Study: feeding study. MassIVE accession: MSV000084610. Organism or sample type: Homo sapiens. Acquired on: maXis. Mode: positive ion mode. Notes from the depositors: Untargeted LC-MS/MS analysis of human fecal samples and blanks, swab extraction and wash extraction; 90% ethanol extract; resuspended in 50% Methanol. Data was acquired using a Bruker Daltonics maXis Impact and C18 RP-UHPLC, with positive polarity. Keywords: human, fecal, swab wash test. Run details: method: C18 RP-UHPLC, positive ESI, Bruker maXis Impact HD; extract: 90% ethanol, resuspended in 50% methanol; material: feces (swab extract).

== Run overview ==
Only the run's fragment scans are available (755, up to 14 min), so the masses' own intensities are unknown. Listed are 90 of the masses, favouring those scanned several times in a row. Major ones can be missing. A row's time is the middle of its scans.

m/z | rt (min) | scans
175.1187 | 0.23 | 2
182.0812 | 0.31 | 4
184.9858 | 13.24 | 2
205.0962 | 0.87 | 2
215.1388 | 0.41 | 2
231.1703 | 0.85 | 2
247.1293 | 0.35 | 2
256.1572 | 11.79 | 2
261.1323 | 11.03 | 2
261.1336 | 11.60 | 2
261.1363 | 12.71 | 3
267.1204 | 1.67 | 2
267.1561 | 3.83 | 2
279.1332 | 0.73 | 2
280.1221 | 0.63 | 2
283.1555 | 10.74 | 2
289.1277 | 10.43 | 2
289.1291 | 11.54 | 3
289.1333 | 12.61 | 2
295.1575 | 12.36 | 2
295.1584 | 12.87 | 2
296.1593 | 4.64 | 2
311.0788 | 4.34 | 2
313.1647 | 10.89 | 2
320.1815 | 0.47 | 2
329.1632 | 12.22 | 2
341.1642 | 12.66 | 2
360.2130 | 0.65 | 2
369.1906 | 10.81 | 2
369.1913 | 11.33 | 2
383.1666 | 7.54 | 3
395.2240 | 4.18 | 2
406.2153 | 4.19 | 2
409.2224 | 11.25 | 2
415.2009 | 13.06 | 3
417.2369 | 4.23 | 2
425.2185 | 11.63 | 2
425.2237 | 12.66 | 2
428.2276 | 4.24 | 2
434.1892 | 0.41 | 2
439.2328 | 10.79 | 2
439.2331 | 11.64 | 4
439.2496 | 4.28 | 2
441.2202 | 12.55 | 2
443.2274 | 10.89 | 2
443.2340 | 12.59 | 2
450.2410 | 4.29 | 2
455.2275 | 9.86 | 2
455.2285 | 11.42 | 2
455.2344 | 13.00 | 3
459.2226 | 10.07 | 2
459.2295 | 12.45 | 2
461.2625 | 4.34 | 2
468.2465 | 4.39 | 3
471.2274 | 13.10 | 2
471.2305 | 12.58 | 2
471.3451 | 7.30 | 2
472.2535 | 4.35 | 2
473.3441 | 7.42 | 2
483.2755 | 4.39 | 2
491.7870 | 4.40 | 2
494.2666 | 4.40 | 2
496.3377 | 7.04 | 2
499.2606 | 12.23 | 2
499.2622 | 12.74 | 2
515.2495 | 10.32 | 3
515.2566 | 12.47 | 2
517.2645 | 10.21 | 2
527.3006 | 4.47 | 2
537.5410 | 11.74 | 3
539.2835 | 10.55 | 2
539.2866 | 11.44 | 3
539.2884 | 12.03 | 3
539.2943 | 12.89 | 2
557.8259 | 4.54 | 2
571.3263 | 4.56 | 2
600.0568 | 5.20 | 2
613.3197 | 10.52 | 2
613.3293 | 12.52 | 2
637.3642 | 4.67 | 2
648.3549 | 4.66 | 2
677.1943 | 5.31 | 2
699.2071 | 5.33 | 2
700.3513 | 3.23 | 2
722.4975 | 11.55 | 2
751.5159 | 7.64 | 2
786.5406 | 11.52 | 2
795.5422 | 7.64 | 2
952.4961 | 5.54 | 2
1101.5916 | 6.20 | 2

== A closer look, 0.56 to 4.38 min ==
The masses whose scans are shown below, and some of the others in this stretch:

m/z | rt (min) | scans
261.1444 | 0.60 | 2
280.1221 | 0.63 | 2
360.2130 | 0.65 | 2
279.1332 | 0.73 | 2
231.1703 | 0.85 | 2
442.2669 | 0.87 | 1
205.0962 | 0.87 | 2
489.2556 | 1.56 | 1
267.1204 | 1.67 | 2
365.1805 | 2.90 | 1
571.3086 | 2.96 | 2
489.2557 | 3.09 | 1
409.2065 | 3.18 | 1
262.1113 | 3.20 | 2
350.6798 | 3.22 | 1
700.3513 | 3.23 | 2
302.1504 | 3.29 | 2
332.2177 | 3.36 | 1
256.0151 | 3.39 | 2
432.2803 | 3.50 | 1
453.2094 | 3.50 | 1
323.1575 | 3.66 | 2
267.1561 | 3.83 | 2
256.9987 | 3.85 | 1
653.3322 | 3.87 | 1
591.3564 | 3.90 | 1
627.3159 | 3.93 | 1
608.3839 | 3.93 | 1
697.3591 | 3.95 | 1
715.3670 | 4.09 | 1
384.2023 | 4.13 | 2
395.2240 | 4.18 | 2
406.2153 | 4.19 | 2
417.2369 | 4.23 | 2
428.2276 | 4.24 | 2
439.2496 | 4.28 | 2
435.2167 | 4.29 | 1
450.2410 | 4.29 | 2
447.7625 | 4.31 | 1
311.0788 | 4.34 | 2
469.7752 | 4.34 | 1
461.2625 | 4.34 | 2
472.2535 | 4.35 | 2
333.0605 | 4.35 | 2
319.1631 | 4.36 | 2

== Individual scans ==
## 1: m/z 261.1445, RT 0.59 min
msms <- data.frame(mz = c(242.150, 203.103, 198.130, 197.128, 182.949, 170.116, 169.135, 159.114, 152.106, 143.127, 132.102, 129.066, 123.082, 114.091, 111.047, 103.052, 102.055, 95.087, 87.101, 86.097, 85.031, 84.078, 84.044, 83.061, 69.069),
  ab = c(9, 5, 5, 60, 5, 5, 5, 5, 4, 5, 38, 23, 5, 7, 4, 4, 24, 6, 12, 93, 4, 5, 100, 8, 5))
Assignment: Fragment formulas: 197.128 C10H17N2O2+, 86.097 C5H12N+, 84.044 C4H6NO+. Ion C11H21N2O5+, likely [M+H]+ of C11H20N2O5; structure open. Estimated probability 0.97. Class: Carboxylic acids and derivatives.
Candidates for C11H20N2O5 [M+H]+, with the chance of each:
  Glu-Leu, CC(C)CC(NC(=O)C(N)CCC(=O)O)C(=O)O (50%)
  glutamylisoleucine, CCC(C)C(NC(=O)C(N)CCC(=O)O)C(=O)O (4%)
  something else (46%)

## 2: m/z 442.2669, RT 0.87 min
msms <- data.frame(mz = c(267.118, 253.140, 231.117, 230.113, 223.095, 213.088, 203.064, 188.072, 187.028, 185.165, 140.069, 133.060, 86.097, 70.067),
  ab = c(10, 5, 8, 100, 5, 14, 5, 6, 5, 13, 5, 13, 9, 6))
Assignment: Fragments: 230.113 C9H16N3O4+, 188.072 C11H10NO2+, 185.165 C10H21N2O+, 133.060 C4H9N2O3+, 86.097 C5H12N+, 70.067 C4H8N+. Ion C20H36N5O6+, likely [M+H]+ of C20H35N5O6; structure open. Estimated probability 0.96.
Candidates for C20H35N5O6 [M+H]+, with the chance of each:
  CCC(C)C(N)C(=O)NC(C(=O)N1CCCC1C(=O)NC(CC(N)=O)C(=O)O)C(C)C (in silico) (10%)
  CC(C)CC(N)C(=O)NC(C(=O)N1CCCC1C(=O)NC(CC(N)=O)C(=O)O)C(C)C (in silico) (7%)
  something else (83%)

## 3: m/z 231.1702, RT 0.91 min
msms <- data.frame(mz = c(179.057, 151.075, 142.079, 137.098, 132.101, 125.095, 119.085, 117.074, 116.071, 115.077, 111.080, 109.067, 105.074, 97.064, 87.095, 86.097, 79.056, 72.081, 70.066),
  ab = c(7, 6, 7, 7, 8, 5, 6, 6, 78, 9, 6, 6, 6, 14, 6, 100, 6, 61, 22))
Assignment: Fragments: 116.071 C5H10NO2+, 86.097 C5H12N+, 72.081 C4H10N+, 70.066 C4H8N+. Ion C11H23N2O3+, likely [M+H]+ of C11H22N2O3; structure open. Estimated probability 0.95. Class: Carboxylic acids and derivatives.

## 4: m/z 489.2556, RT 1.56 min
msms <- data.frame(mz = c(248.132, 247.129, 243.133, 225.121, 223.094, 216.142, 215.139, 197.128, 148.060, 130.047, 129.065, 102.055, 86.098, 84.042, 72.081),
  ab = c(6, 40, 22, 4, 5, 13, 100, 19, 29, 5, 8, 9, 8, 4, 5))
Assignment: Assigned ions: 247.129 C10H19N2O5+, 243.133 C11H19N2O4+, 215.139 C10H19N2O3+, 197.128 C10H17N2O2+, 148.060 C5H10NO4+, 102.055 C4H8NO2+. Ion C21H37N4O9+, likely [M+H]+ of C21H36N4O9; structure open. Estimated probability 0.96. Class: Polypeptides.
Candidates for C21H36N4O9 [M+H]+, with the chance of each:
  CC(C)CC(NC(=O)C(N)CCC(=O)O)C(=O)NC(C(=O)NC(CCC(=O)O)C(=O)O)C(C)C (in silico) (6%)
  CCC(C)C(NC(=O)C(N)CCC(=O)O)C(=O)NC(C(=O)NC(CCC(=O)O)C(=O)O)C(C)C (in silico) (4%)
  something else (90%)

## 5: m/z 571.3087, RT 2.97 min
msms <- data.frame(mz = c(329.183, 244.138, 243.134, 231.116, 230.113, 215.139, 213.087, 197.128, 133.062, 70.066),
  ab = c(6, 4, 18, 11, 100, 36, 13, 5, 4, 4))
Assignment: Assigned product ions: 230.113 C9H16N3O4+, 215.139 C10H19N2O3+, 197.128 C10H17N2O2+, 133.062 C4H9N2O3+, 70.066 C4H8N+. Ion C25H43N6O9+, likely [M+H]+ of C25H42N6O9; structure open. Estimated probability 0.99. Class: Polypeptides.
Candidates for C25H42N6O9 [M+H]+, with the chance of each:
  CCC(C)C(NC(=O)C(N)CCC(=O)O)C(=O)NC(C(=O)N1CCCC1C(=O)NC(CC(N)=O)C(=O)O)C(C)C (49%)
  something else (51%)

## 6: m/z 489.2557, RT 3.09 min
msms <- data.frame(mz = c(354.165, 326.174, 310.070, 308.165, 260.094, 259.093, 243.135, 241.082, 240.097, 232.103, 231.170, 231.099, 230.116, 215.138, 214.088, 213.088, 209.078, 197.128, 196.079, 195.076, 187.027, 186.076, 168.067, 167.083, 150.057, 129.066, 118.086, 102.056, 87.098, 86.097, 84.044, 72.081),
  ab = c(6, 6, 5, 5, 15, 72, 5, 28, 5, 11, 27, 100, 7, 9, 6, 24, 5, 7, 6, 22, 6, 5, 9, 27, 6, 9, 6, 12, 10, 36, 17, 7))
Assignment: Assigned product ions: 241.082 C10H13N2O5+, 231.170 C11H23N2O3+, 167.083 C13H11+, 86.097 C5H12N+. Ion C21H37N4O9+, likely [M+H]+ of C21H36N4O9; structure open. Estimated probability 0.96. Class: Polypeptides.
Candidates for C21H36N4O9 [M+H]+, with the chance of each:
  CC(C)CC(NC(=O)C(CCC(=O)O)NC(=O)C(N)CCC(=O)O)C(=O)NC(C(=O)O)C(C)C (in silico) (8%)
  CCC(C)C(NC(=O)C(CCC(=O)O)NC(=O)C(N)CCC(=O)O)C(=O)NC(C(=O)O)C(C)C (in silico) (5%)
  something else (87%)

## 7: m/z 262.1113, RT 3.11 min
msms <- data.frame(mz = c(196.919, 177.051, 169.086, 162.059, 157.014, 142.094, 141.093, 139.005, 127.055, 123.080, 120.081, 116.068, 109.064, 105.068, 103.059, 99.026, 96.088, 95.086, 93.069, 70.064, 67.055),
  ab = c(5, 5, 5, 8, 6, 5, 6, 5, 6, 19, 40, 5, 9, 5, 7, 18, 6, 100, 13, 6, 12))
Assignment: Small ions: 95.086 C7H11+, 70.064 C4H8N+, 67.055 C5H7+. Formula candidates: C11H20NO4S+ 0.13. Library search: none.

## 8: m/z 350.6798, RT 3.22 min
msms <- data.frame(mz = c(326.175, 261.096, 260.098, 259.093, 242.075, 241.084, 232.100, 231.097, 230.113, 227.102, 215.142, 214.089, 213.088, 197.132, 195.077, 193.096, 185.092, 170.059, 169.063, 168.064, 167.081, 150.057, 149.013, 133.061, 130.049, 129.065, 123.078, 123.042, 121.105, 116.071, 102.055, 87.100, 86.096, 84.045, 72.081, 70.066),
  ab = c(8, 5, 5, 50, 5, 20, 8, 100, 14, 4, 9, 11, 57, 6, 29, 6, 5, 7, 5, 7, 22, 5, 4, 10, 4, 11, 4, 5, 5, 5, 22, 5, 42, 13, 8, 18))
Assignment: Small ions: 102.055 C4H8NO2+, 86.096 C5H12N+, 84.045 C4H6NO+, 72.081 C4H10N+, 70.066 C4H8N+. No formula scored well. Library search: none.

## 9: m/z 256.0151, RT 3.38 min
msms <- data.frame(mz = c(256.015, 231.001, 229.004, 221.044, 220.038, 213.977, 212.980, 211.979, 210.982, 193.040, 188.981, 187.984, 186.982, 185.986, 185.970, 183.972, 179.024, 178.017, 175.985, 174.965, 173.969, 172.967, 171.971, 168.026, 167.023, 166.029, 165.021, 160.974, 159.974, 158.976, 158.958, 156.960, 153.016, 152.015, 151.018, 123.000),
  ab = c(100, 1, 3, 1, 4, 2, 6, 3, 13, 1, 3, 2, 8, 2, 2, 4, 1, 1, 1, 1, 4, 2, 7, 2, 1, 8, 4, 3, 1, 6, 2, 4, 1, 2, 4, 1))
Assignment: Fragment formulas: 229.004 C8H7Cl2N4+, 220.038 C9H7ClN5+, 211.979 C8H4Cl2N3+, 186.982 C7H5Cl2N2+, 171.971 C7H4Cl2N+, 165.021 C8H6ClN2+. [M+H]+, C9H7Cl2N5, Nc1nnc(-c2cccc(Cl)c2Cl)c(N)n1, lamotrigine [level 2]. (Benzenoids / Benzene and substituted derivatives)

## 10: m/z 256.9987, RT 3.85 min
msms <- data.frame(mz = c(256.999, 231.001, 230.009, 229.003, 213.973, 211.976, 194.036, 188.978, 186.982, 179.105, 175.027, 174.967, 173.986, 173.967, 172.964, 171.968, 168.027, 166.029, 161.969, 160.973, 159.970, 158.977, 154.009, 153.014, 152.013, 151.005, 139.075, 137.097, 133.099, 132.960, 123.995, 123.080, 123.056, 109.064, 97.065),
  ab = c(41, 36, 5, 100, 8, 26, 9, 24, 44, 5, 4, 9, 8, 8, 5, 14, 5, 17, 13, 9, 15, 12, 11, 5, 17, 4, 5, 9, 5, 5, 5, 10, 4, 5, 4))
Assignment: Assigned ions: 229.003 C8H7Cl2N4+, 211.976 C8H4Cl2N3+, 186.982 C7H5Cl2N2+. Ion C9H7Cl2N4O+, likely [M+H]+ of C9H6Cl2N4O; structure open. Estimated probability 0.97. Class: Benzene and substituted derivatives.
Candidates for C9H6Cl2N4O [M+H]+, with the chance of each:
  3-amino-6-(2,3-dichlorophenyl)-4H-1,2,4-triazin-5-one, Nc1nnc(-c2cccc(Cl)c2Cl)c(=O)[nH]1 (48%)
  something else (52%)

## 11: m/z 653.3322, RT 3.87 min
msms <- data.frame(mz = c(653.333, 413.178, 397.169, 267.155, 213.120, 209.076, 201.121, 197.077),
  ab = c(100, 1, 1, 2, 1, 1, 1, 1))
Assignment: Best ion formula, uncertain: C28H54NaO15+. Another ion of the same compound would help confirm this. Estimated probability 0.70.

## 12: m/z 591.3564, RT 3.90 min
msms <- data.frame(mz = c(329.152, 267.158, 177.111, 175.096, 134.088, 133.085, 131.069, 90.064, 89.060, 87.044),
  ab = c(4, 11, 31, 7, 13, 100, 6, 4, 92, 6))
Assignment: Assigned product ions: 177.111 C8H17O4+, 133.085 C6H13O3+, 89.060 C4H9O2+. Tentative: HO-PEG13-OH (C26H54O14, [M+H]+), OCCOCCOCCOCCOCCOCCOCCOCCOCCOCCOCCOCCOCCO, or a close isomer.

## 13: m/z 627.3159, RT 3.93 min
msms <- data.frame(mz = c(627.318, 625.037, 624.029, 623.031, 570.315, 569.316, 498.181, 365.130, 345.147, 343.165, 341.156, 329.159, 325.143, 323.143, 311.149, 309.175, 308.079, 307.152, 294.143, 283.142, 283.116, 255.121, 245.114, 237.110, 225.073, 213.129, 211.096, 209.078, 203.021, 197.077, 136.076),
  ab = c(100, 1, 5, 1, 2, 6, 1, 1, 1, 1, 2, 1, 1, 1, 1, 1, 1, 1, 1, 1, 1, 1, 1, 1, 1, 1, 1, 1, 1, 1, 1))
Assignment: Best ion formula, uncertain: C31H43N6O8+. This spectrum alone may not be enough to confirm it. Estimated probability 0.54.
Candidates for C31H42N6O8 [M+H]+, with the chance of each:
  CC(C)C(N)C(=O)N1CCCC1C(=O)N1CCCC1C(=O)NC(CCC(=O)O)C(=O)NC(Cc1c[nH]c2ccccc12)C(=O)O (in silico) (10%)
  something else (90%)

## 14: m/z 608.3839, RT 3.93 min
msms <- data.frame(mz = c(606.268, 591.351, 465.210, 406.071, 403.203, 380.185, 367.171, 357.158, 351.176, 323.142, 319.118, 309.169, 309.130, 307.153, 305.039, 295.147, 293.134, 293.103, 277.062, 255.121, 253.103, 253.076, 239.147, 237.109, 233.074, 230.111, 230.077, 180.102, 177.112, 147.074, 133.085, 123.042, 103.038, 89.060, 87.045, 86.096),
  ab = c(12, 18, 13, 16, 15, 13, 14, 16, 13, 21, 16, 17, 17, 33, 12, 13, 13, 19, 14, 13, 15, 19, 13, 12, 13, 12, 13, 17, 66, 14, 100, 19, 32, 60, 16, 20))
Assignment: Elutes with scan 12, and together they fit one molecule, C26H54O14, as [M+H]+ there and [M+NH4]+ here. Fragment formulas: 307.153 C17H23O5+, 177.112 C8H17O4+, 133.085 C6H13O3+, 89.060 C4H9O2+. Likely HO-PEG13-OH, OCCOCCOCCOCCOCCOCCOCCOCCOCCOCCOCCOCCOCCO (C26H54O14, [M+NH4]+). Estimated probability 0.85.
Candidates for C26H54O14 [M+NH4]+, with the chance of each:
  HO-PEG13-OH, OCCOCCOCCOCCOCCOCCOCCOCCOCCOCCOCCOCCOCCO (85%)
  something else (15%)

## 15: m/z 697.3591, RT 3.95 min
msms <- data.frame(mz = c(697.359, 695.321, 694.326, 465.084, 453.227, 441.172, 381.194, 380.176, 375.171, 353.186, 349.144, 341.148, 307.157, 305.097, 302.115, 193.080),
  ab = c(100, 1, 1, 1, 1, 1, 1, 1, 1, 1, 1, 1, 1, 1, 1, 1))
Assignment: Ion C30H58NaO16+, likely [M+Na]+ of C30H58O16; structure open. Another ion of the same compound would help confirm this. Estimated probability 0.86.

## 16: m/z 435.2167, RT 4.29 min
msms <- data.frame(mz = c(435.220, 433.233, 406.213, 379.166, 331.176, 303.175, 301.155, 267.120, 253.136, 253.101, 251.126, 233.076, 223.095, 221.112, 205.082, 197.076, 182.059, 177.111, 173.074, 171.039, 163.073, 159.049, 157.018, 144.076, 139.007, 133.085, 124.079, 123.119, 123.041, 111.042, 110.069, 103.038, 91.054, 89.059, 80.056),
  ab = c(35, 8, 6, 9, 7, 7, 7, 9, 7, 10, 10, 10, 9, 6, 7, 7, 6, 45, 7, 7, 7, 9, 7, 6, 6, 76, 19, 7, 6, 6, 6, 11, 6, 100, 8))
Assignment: Small ions: 103.038 C4H7O3+, 89.059 C4H9O2+. No formula scored well. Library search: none.

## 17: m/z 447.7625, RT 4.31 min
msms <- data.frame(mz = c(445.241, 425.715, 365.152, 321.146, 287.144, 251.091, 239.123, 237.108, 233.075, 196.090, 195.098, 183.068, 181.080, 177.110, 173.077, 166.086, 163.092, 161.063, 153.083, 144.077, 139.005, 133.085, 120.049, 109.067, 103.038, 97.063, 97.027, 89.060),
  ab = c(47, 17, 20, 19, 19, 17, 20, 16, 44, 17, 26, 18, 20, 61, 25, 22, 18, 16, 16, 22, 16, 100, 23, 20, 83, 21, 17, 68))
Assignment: Small ions: 103.038 C4H7O3+, 89.060 C4H9O2+. No formula scored well. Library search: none.

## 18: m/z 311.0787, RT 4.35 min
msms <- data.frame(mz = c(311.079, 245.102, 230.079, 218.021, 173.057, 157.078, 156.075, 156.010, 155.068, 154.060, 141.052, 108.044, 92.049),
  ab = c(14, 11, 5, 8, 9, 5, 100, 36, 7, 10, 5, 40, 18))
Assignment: The ion is C12H15N4O4S+. Estimated probability 1.00. Class: Benzene and substituted derivatives.

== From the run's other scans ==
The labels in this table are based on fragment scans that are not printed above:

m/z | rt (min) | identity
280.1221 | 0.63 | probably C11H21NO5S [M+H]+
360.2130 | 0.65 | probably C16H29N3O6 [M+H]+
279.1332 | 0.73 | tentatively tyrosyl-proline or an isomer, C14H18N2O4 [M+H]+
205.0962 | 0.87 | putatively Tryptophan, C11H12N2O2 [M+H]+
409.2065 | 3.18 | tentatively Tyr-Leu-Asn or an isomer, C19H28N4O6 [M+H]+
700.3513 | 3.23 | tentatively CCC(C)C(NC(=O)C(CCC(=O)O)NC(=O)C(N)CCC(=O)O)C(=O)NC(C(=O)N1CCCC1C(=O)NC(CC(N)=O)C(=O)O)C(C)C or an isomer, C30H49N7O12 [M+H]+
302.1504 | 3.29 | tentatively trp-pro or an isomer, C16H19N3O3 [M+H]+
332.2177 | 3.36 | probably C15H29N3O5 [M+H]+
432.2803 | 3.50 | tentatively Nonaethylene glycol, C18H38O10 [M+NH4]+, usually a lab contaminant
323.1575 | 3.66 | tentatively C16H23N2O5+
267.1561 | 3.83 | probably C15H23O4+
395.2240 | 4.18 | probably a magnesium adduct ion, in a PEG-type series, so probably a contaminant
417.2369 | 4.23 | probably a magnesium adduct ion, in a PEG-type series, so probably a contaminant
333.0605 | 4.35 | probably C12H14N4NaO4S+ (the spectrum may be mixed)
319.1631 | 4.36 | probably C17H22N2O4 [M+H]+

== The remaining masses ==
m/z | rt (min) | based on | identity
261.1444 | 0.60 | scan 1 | probably C11H20N2O5 [M+H]+
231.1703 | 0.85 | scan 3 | probably C11H22N2O3 [M+H]+
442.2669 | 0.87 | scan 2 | probably C20H35N5O6 [M+H]+
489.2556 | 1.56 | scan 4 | probably C21H36N4O9 [M+H]+
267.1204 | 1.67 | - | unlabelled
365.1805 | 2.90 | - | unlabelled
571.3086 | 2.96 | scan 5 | probably C25H42N6O9 [M+H]+
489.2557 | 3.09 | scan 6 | probably C21H36N4O9 [M+H]+
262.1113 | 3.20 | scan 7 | unlabelled
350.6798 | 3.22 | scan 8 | unlabelled
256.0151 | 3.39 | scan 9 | putatively lamotrigine, C9H7Cl2N5 [M+H]+
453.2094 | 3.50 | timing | probably [M+K]+ of the molecule that gives 432.2803 (tentatively Nonaethylene glycol), usually a lab contaminant
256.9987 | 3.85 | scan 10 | probably C9H6Cl2N4O [M+H]+
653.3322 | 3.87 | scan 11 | tentatively C28H54NaO15+
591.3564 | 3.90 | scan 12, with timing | probably [M+H]+ of the molecule that gives 608.3839 (likely HO-PEG13-OH), usually a lab contaminant
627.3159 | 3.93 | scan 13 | tentatively C31H43N6O8+
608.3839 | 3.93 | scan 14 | likely HO-PEG13-OH, C26H54O14 [M+NH4]+, usually a lab contaminant
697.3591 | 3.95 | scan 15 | probably C30H58O16 [M+Na]+
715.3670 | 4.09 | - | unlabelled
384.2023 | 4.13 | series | probably an ethoxylated polymer, in a series 44.026 Da apart in neutral mass
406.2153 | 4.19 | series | probably an ethoxylated polymer, in a series 44.026 Da apart in neutral mass
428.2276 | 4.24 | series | probably an ethoxylated polymer, in a series 44.026 Da apart in neutral mass
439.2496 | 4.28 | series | probably an ethoxylated polymer, in a series 44.026 Da apart in neutral mass
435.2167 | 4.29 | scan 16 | unlabelled
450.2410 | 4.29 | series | probably an ethoxylated polymer, in a series 44.026 Da apart in neutral mass
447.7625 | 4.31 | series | probably an ethoxylated polymer, in a series 44.026 Da apart in neutral mass
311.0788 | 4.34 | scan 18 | C12H15N4O4S+
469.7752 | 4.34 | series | probably an ethoxylated polymer, in a series 44.026 Da apart in neutral mass
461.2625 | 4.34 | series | probably an ethoxylated polymer, in a series 44.026 Da apart in neutral mass
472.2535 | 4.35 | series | probably an ethoxylated polymer, in a series 44.026 Da apart in neutral mass

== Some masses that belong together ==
- At 3.50 min, 2 masses probably come from one molecule, tentatively Nonaethylene glycol (C18H38O10), usually a lab contaminant: 432.2803 [M+NH4]+ and 453.2094 [M+K]+.
- At 3.93 min, 2 masses probably come from one molecule, likely HO-PEG13-OH (C26H54O14), usually a lab contaminant: 608.3839 [M+NH4]+ and 591.3564 [M+H]+.